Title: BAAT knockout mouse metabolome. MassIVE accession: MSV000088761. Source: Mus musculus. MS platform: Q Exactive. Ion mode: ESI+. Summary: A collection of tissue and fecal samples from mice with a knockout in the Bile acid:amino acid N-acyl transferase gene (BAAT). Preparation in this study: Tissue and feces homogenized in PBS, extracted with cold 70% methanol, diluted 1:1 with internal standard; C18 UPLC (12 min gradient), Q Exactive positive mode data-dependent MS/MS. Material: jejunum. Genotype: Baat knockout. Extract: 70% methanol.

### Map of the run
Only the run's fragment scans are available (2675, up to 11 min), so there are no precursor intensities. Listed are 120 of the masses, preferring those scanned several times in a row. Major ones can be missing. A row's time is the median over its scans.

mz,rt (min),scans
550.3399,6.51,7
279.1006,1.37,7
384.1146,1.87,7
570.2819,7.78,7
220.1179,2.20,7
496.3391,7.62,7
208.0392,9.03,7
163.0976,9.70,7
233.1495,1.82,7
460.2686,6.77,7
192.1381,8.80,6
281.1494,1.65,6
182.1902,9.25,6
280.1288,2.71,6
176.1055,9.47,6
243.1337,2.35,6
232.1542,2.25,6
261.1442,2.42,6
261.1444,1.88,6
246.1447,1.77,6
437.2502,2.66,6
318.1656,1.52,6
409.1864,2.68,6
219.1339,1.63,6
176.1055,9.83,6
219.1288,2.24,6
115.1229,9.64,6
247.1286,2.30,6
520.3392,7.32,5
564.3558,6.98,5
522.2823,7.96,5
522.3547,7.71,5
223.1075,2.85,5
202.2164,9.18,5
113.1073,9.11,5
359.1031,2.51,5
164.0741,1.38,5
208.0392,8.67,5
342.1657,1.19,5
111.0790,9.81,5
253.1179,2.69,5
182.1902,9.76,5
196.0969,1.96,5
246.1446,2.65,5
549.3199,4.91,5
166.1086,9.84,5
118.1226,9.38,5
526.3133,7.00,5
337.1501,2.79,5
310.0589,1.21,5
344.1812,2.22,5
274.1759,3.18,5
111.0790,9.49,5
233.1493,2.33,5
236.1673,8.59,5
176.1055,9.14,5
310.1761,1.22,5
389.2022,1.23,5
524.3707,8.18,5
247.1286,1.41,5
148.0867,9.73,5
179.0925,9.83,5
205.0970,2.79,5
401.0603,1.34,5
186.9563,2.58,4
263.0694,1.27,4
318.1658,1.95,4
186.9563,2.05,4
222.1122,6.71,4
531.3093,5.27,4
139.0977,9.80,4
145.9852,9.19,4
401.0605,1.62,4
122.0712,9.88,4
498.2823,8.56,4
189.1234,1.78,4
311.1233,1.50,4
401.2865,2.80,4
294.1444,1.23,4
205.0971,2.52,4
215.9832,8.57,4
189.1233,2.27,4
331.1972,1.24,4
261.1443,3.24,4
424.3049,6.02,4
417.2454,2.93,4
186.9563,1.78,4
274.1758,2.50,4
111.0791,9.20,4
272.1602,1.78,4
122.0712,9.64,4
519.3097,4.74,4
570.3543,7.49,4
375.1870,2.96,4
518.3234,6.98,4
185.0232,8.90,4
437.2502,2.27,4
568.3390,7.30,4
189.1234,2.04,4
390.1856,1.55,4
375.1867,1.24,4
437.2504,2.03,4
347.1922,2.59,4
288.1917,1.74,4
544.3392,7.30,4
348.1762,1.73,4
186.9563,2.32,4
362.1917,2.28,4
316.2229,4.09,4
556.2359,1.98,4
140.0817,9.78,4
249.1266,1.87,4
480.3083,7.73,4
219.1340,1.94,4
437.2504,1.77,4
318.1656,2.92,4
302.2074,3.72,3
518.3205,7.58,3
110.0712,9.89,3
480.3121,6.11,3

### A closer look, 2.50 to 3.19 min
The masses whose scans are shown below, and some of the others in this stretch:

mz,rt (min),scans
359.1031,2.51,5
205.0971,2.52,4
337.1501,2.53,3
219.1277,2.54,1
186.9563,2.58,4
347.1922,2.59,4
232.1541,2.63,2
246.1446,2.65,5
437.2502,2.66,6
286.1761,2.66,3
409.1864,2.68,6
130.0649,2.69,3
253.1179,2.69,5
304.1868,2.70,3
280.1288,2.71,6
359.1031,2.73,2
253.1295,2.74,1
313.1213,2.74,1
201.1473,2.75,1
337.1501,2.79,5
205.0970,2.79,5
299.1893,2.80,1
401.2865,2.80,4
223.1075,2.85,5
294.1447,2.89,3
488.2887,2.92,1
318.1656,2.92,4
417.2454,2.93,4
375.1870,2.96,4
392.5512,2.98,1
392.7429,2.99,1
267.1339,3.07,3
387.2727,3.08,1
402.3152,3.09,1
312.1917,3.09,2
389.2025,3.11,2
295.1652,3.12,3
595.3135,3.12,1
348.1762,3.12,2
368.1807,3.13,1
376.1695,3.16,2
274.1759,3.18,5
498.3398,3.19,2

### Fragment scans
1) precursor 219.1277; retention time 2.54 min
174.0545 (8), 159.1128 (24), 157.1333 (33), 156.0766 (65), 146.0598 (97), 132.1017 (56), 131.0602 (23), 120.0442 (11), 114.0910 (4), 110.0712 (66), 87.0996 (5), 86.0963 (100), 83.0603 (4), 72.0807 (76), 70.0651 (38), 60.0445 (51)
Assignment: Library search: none. No formula scored well. Small ions: 157.1333 C8H17N2O+, 86.0963 C5H12N+, 72.0807 C4H10N+, 70.0651 C4H8N+, 60.0445 C2H6NO+. Often a marker: 86.0963 (leucine or isoleucine immonium), 70.0651 (proline immonium); isomers are possible.

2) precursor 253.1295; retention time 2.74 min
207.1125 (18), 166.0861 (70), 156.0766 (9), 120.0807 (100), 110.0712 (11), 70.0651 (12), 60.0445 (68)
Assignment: Tentative composition C11H17N4O3+. The call may need more than this one scan.
Possible structures for C11H16N4O3 [M+H]+ (probability):
  Pro-His, O=C(O)C(Cc1cnc[nH]1)NC(=O)C1CCCN1: 0.48
  other: 0.52
Peak assignments:
  166.0861: C9H12NO2+ (loss of C2H5N3O)
  156.0766: C6H10N3O2+ (loss of C5H7NO)
  120.0807: C8H10N+ (loss of C3H7N3O3)
  110.0712: C5H8N3+ (loss of C6H9NO3)
  70.0651: C4H8N+ (loss of C7H9N3O3)
  60.0445: C2H6NO+ (loss of C9H11N3O2)

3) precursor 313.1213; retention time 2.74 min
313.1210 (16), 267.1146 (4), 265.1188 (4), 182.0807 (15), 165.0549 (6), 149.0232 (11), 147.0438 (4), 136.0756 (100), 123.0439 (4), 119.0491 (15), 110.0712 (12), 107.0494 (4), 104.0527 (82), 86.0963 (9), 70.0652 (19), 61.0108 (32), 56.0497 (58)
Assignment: Likely Methionyl-tyrosine, CSCCC(N)C(=O)NC(Cc1ccc(O)cc1)C(=O)O or a close isomer (C14H20N2O4S, [M+H]+).
Peak assignments:
  313.1210: C14H21N2O4S+ (precursor)
  265.1188: C13H17N2O4+ (loss of CH4S)
  182.0807: C9H12NO3+ (loss of C5H9NOS)
  165.0549: C9H9O3+ (loss of C5H12N2OS)
  149.0232: C8H5O3+ (loss of C6H16N2OS)
  147.0438: C9H7O2+ (loss of C5H14N2O2S)
  136.0756: C8H10NO+ (loss of C6H11NO3S)
  123.0439: C7H7O2+ (loss of C7H14N2O2S)
  119.0491: C8H7O+ (loss of C6H14N2O3S)
  107.0494: C7H7O+
  104.0527: C4H10NS+
  86.0963: C5H12N+
  70.0652: C4H8N+
  61.0108: C2H5S+
  56.0497: C3H6N+

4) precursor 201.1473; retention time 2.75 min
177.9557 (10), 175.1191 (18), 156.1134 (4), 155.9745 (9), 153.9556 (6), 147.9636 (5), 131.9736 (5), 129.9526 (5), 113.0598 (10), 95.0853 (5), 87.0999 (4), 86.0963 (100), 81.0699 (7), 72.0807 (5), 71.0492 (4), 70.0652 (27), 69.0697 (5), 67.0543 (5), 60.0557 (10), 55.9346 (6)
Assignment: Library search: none. No formula scored well. Small ions: 113.0598 C6H9O2+, 95.0853 C7H11+, 81.0699 C6H9+, 67.0543 C5H7+.

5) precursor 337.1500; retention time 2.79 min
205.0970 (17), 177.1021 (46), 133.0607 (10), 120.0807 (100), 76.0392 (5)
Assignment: [M+H]+ of C15H20N4O5; a weak lead is NCC(=O)NC(Cc1ccccc1)C(=O)NCC(=O)NCC(=O)O or something close to it.
Peak assignments:
  205.0970: C11H13N2O2+ (loss of C4H8N2O3)
  177.1021: C10H13N2O+ (loss of C5H8N2O4)
  133.0607: C4H9N2O3+
  120.0807: C8H10N+
  76.0392: C2H6NO2+

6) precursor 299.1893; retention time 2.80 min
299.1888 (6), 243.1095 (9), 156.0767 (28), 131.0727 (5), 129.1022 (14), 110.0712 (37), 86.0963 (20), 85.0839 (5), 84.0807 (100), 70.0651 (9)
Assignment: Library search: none. No formula scored well. Small ions: 129.1022 C6H13N2O+, 110.0712 C5H8N3+, 86.0963 C5H12N+, 84.0807 C5H10N+, 70.0651 C4H8N+. Often a marker: 110.0712 (histidine immonium), 86.0963 (leucine or isoleucine immonium), 84.0807 (lysine or pipecolate immonium); isomers are possible.

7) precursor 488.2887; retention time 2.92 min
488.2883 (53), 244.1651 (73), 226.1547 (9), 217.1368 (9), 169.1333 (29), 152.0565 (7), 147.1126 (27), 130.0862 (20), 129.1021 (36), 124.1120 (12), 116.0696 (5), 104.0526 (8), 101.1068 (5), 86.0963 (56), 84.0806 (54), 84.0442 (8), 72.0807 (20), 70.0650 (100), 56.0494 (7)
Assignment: Tentative composition C22H42N5O5S+.
Peak assignments:
  488.2883: C22H42N5O5S+ (precursor)
  244.1651: C11H22N3O3+
  226.1547: C11H20N3O2+
  217.1368: C10H21N2OS+
  169.1333: C9H17N2O+
  152.0565: C5H6N5O+
  147.1126: C6H15N2O2+
  130.0862: C6H12NO2+
  129.1021: C6H13N2O+
  124.1120: C8H14N+
  116.0696: C5H10NO2+
  104.0526: C4H10NS+
  101.1068: C5H13N2+
  86.0963: C5H12N+
  84.0806: C5H10N+
  84.0442: C4H6NO+
  72.0807: C4H10N+
  70.0650: C4H8N+
  56.0494: C3H6N+

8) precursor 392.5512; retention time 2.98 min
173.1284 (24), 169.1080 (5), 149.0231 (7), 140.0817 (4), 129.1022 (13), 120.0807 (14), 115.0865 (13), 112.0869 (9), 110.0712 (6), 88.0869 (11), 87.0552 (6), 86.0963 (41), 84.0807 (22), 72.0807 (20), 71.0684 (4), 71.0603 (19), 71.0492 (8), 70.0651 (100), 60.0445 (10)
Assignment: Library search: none. No formula scored well. Small ions: 173.1284 C8H17N2O2+, 129.1022 C6H13N2O+, 120.0807 C8H10N+, 115.0865 C5H11N2O+, 112.0869 C5H10N3+, 110.0712 C5H8N3+, 88.0869 C3H10N3+, 87.0552 C3H7N2O+, 86.0963 C5H12N+, 84.0807 C5H10N+, 72.0807 C4H10N+, 71.0603 C3H7N2+, 71.0492 C4H7O+, 70.0651 C4H8N+, 60.0445 C2H6NO+. Often a marker: 86.0963 (leucine or isoleucine immonium), 84.0807 (lysine or pipecolate immonium), 70.0651 (proline immonium); isomers are possible.

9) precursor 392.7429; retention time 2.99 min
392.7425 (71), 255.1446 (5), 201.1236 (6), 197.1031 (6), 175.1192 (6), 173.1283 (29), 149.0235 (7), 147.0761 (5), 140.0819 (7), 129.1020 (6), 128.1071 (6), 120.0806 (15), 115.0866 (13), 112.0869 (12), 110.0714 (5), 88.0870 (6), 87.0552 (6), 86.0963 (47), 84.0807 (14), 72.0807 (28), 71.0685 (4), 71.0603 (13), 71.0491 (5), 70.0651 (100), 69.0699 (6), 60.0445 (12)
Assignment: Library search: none. No formula scored well. Small ions: 173.1283 C8H17N2O2+, 140.0819 C6H10N3O+, 129.1020 C6H13N2O+, 128.1071 C7H14NO+, 120.0806 C8H10N+, 115.0866 C5H11N2O+, 112.0869 C5H10N3+, 110.0714 C5H8N3+, 88.0870 C3H10N3+, 87.0552 C3H7N2O+, 86.0963 C5H12N+, 84.0807 C5H10N+, 72.0807 C4H10N+, 71.0603 C3H7N2+, 70.0651 C4H8N+, 69.0699 C5H9+, 60.0445 C2H6NO+. Often a marker: 120.0806 (phenylalanine immonium), 86.0963 (leucine or isoleucine immonium), 70.0651 (proline immonium); isomers are possible.

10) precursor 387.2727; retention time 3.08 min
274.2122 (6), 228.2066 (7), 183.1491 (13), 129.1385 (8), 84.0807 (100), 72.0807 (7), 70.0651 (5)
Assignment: Tentative composition C17H35N6O4+.
Peak assignments:
  274.2122: C13H28N3O3+ (loss of C4H7N3O)
  228.2066: C12H26N3O+ (loss of C5H9N3O3)
  183.1491: C10H19N2O+
  129.1385: C7H17N2+
  84.0807: C5H10N+
  72.0807: C4H10N+
  70.0651: C4H8N+

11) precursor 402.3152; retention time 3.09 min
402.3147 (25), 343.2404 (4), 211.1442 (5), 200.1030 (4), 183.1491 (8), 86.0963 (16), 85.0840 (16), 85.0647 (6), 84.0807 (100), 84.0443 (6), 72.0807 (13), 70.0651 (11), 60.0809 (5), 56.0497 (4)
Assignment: Tentative composition C20H41N4O4+. The selected precursor is its M+1 isotope peak.

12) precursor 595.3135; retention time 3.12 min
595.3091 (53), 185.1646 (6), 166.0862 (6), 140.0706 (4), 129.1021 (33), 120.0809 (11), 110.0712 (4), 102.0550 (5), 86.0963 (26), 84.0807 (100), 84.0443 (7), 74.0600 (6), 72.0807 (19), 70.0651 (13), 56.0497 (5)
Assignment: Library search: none. No formula scored well. Small ions: 129.1021 C6H13N2O+, 120.0809 C8H10N+, 102.0550 C4H8NO2+, 86.0963 C5H12N+, 84.0807 C5H10N+, 84.0443 C4H6NO+, 74.0600 C3H8NO+, 72.0807 C4H10N+, 70.0651 C4H8N+, 56.0497 C3H6N+. Often a marker: 86.0963 (leucine or isoleucine immonium), 84.0807 (lysine or pipecolate immonium); isomers are possible.

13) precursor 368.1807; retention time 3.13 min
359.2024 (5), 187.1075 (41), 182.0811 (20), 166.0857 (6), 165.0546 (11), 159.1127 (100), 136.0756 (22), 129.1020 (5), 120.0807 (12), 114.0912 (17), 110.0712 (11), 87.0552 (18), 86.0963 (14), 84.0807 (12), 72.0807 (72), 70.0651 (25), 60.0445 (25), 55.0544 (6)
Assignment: [M+H]+ of C17H25N3O6; a weak lead is Ser-Val-Tyr, CC(C)C(NC(=O)C(N)CO)C(=O)NC(Cc1ccc(O)cc1)C(=O)O or something close to it.
Possible structures for C17H25N3O6 [M+H]+ (probability):
  Ser-Val-Tyr, CC(C)C(NC(=O)C(N)CO)C(=O)NC(Cc1ccc(O)cc1)C(=O)O: 0.28
  Val-Ser-Tyr, CC(C)C(N)C(=O)NC(CO)C(=O)NC(Cc1ccc(O)cc1)C(=O)O: 0.05
  other: 0.67
Peak assignments:
  187.1075: C8H15N2O3+ (loss of C9H11NO3)
  182.0811: C9H12NO3+ (loss of C8H14N2O3)
  166.0857: C9H12NO2+
  165.0546: C9H9O3+
  159.1127: C7H15N2O2+
  136.0756: C8H10NO+
  129.1020: C6H13N2O+
  120.0807: C8H10N+
  114.0912: C6H12NO+
  110.0712: C5H8N3+
  87.0552: C3H7N2O+
  86.0963: C5H12N+
  84.0807: C5H10N+
  72.0807: C4H10N+
  70.0651: C4H8N+
  60.0445: C2H6NO+
  55.0544: C4H7+

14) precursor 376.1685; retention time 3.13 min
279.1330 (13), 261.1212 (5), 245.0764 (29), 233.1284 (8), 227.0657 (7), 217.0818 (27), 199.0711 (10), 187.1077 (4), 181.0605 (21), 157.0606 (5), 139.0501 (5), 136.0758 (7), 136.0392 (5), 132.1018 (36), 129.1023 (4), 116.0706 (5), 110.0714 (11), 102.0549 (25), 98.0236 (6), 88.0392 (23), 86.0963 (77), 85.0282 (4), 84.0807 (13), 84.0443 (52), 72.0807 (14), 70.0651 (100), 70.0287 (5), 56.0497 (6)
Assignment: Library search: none. Ranked ion formulas (unconfirmed): C13H27N3NaO8+ 0.19. Small ions: 136.0758 C8H10NO+, 132.1018 C6H14NO2+, 116.0706 C5H10NO2+, 110.0714 C5H8N3+, 102.0549 C4H8NO2+, 98.0236 C4H4NO2+, 88.0392 C3H6NO2+, 86.0963 C5H12N+, 84.0807 C5H10N+, 84.0443 C4H6NO+, 72.0807 C4H10N+, 70.0651 C4H8N+, 56.0497 C3H6N+. Often a marker: 86.0963 (leucine or isoleucine immonium), 84.0443 (glutamate or glutamine fragment), 70.0651 (proline immonium); isomers are possible.

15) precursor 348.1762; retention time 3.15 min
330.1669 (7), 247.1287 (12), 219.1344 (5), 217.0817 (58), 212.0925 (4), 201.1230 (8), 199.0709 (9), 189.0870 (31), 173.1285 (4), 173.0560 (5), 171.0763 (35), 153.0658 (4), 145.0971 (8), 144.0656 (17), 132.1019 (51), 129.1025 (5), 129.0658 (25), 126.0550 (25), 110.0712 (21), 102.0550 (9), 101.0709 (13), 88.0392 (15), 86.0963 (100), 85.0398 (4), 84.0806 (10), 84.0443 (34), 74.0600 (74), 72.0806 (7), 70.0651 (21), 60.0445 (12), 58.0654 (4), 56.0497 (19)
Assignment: [M+H]+ of C14H25N3O7; a weak lead is Thr-Asp-Ile, CCC(C)C(NC(=O)C(CC(=O)O)NC(=O)C(N)C(C)O)C(=O)O or something close to it. Likely class: Polypeptides.
Possible structures for C14H25N3O7 [M+H]+ (probability):
  Thr-Asp-Ile, CCC(C)C(NC(=O)C(CC(=O)O)NC(=O)C(N)C(C)O)C(=O)O: 0.29
  Thr-Asp-Leu, CC(C)CC(NC(=O)C(CC(=O)O)NC(=O)C(N)C(C)O)C(=O)O: 0.10
  other: 0.61
Peak assignments:
  330.1669: C14H24N3O6+ (loss of H2O)
  247.1287: C10H19N2O5+ (loss of C4H7NO2)
  219.1344: C9H19N2O4+ (loss of C5H7NO3)
  217.0817: C8H13N2O5+ (loss of C6H13NO2)
  201.1230: C9H17N2O3+ (loss of C5H9NO4)
  199.0709: C8H11N2O4+ (loss of C6H15NO3)
  189.0870: C7H13N2O4+ (loss of C7H13NO3)
  173.1285: C8H17N2O2+ (loss of C6H9NO5)
  173.0560: C6H9N2O4+ (loss of C8H17NO3)
  171.0763: C7H11N2O3+ (loss of C7H15NO4)
  153.0658: C7H9N2O2+ (loss of C7H17NO5)
  145.0971: C6H13N2O2+
  144.0656: C6H10NO3+
  132.1019: C6H14NO2+
  129.1025: C6H13N2O+
  129.0658: C5H9N2O2+
  126.0550: C6H8NO2+
  110.0712: C5H8N3+
  102.0550: C4H8NO2+
  101.0709: C4H9N2O+
  88.0392: C3H6NO2+
  86.0963: C5H12N+
  85.0398: C3H5N2O+
  84.0806: C5H10N+
  84.0443: C4H6NO+
  74.0600: C3H8NO+
  72.0806: C4H10N+
  70.0651: C4H8N+
  60.0445: C2H6NO+
  58.0654: C3H8N+
  56.0497: C3H6N+

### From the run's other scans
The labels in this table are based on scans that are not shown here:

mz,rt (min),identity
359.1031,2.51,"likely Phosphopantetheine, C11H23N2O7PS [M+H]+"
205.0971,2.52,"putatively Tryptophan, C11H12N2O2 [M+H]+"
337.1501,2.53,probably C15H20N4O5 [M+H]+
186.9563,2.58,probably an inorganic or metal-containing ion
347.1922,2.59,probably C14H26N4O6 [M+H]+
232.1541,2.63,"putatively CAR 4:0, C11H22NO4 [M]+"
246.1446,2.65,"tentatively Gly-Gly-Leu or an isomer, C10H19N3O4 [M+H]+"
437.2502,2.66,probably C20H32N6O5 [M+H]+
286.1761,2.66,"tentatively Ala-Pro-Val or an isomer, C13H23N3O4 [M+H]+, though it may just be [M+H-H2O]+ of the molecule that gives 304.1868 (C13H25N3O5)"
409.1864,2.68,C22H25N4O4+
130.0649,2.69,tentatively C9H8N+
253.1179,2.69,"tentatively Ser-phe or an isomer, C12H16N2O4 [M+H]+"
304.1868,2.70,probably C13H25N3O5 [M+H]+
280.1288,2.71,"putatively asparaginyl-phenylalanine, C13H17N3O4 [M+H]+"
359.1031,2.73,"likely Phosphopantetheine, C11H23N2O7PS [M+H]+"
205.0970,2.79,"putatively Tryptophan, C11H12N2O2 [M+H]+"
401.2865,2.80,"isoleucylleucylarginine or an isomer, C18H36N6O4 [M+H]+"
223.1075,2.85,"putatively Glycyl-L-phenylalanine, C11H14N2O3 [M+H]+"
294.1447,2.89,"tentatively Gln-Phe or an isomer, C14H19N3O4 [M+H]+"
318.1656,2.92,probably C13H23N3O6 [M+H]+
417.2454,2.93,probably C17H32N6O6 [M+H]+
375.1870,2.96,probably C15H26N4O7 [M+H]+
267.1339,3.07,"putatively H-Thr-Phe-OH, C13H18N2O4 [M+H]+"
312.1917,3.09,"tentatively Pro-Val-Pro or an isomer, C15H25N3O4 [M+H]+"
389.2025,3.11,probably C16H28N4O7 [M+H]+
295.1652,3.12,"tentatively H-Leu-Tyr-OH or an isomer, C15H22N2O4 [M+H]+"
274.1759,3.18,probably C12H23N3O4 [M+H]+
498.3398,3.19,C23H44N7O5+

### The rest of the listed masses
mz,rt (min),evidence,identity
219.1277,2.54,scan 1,unlabelled
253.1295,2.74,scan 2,tentatively C11H17N4O3+
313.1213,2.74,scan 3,"likely Methionyl-tyrosine or an isomer, C14H20N2O4S [M+H]+"
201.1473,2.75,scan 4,unlabelled
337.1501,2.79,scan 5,"tentatively NCC(=O)NC(Cc1ccccc1)C(=O)NCC(=O)NCC(=O)O or an isomer, C15H20N4O5 [M+H]+"
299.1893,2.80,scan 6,unlabelled
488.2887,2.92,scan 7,tentatively C22H42N5O5S+
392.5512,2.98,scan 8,unlabelled
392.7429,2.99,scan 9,unlabelled
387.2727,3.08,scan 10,tentatively C17H35N6O4+
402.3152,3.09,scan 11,perhaps an isotope peak of C20H41N4O4+
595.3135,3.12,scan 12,unlabelled
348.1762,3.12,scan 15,"tentatively Thr-Asp-Ile or an isomer, C14H25N3O7 [M+H]+"
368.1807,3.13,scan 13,"tentatively Ser-Val-Tyr or an isomer, C17H25N3O6 [M+H]+"
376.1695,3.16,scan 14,unlabelled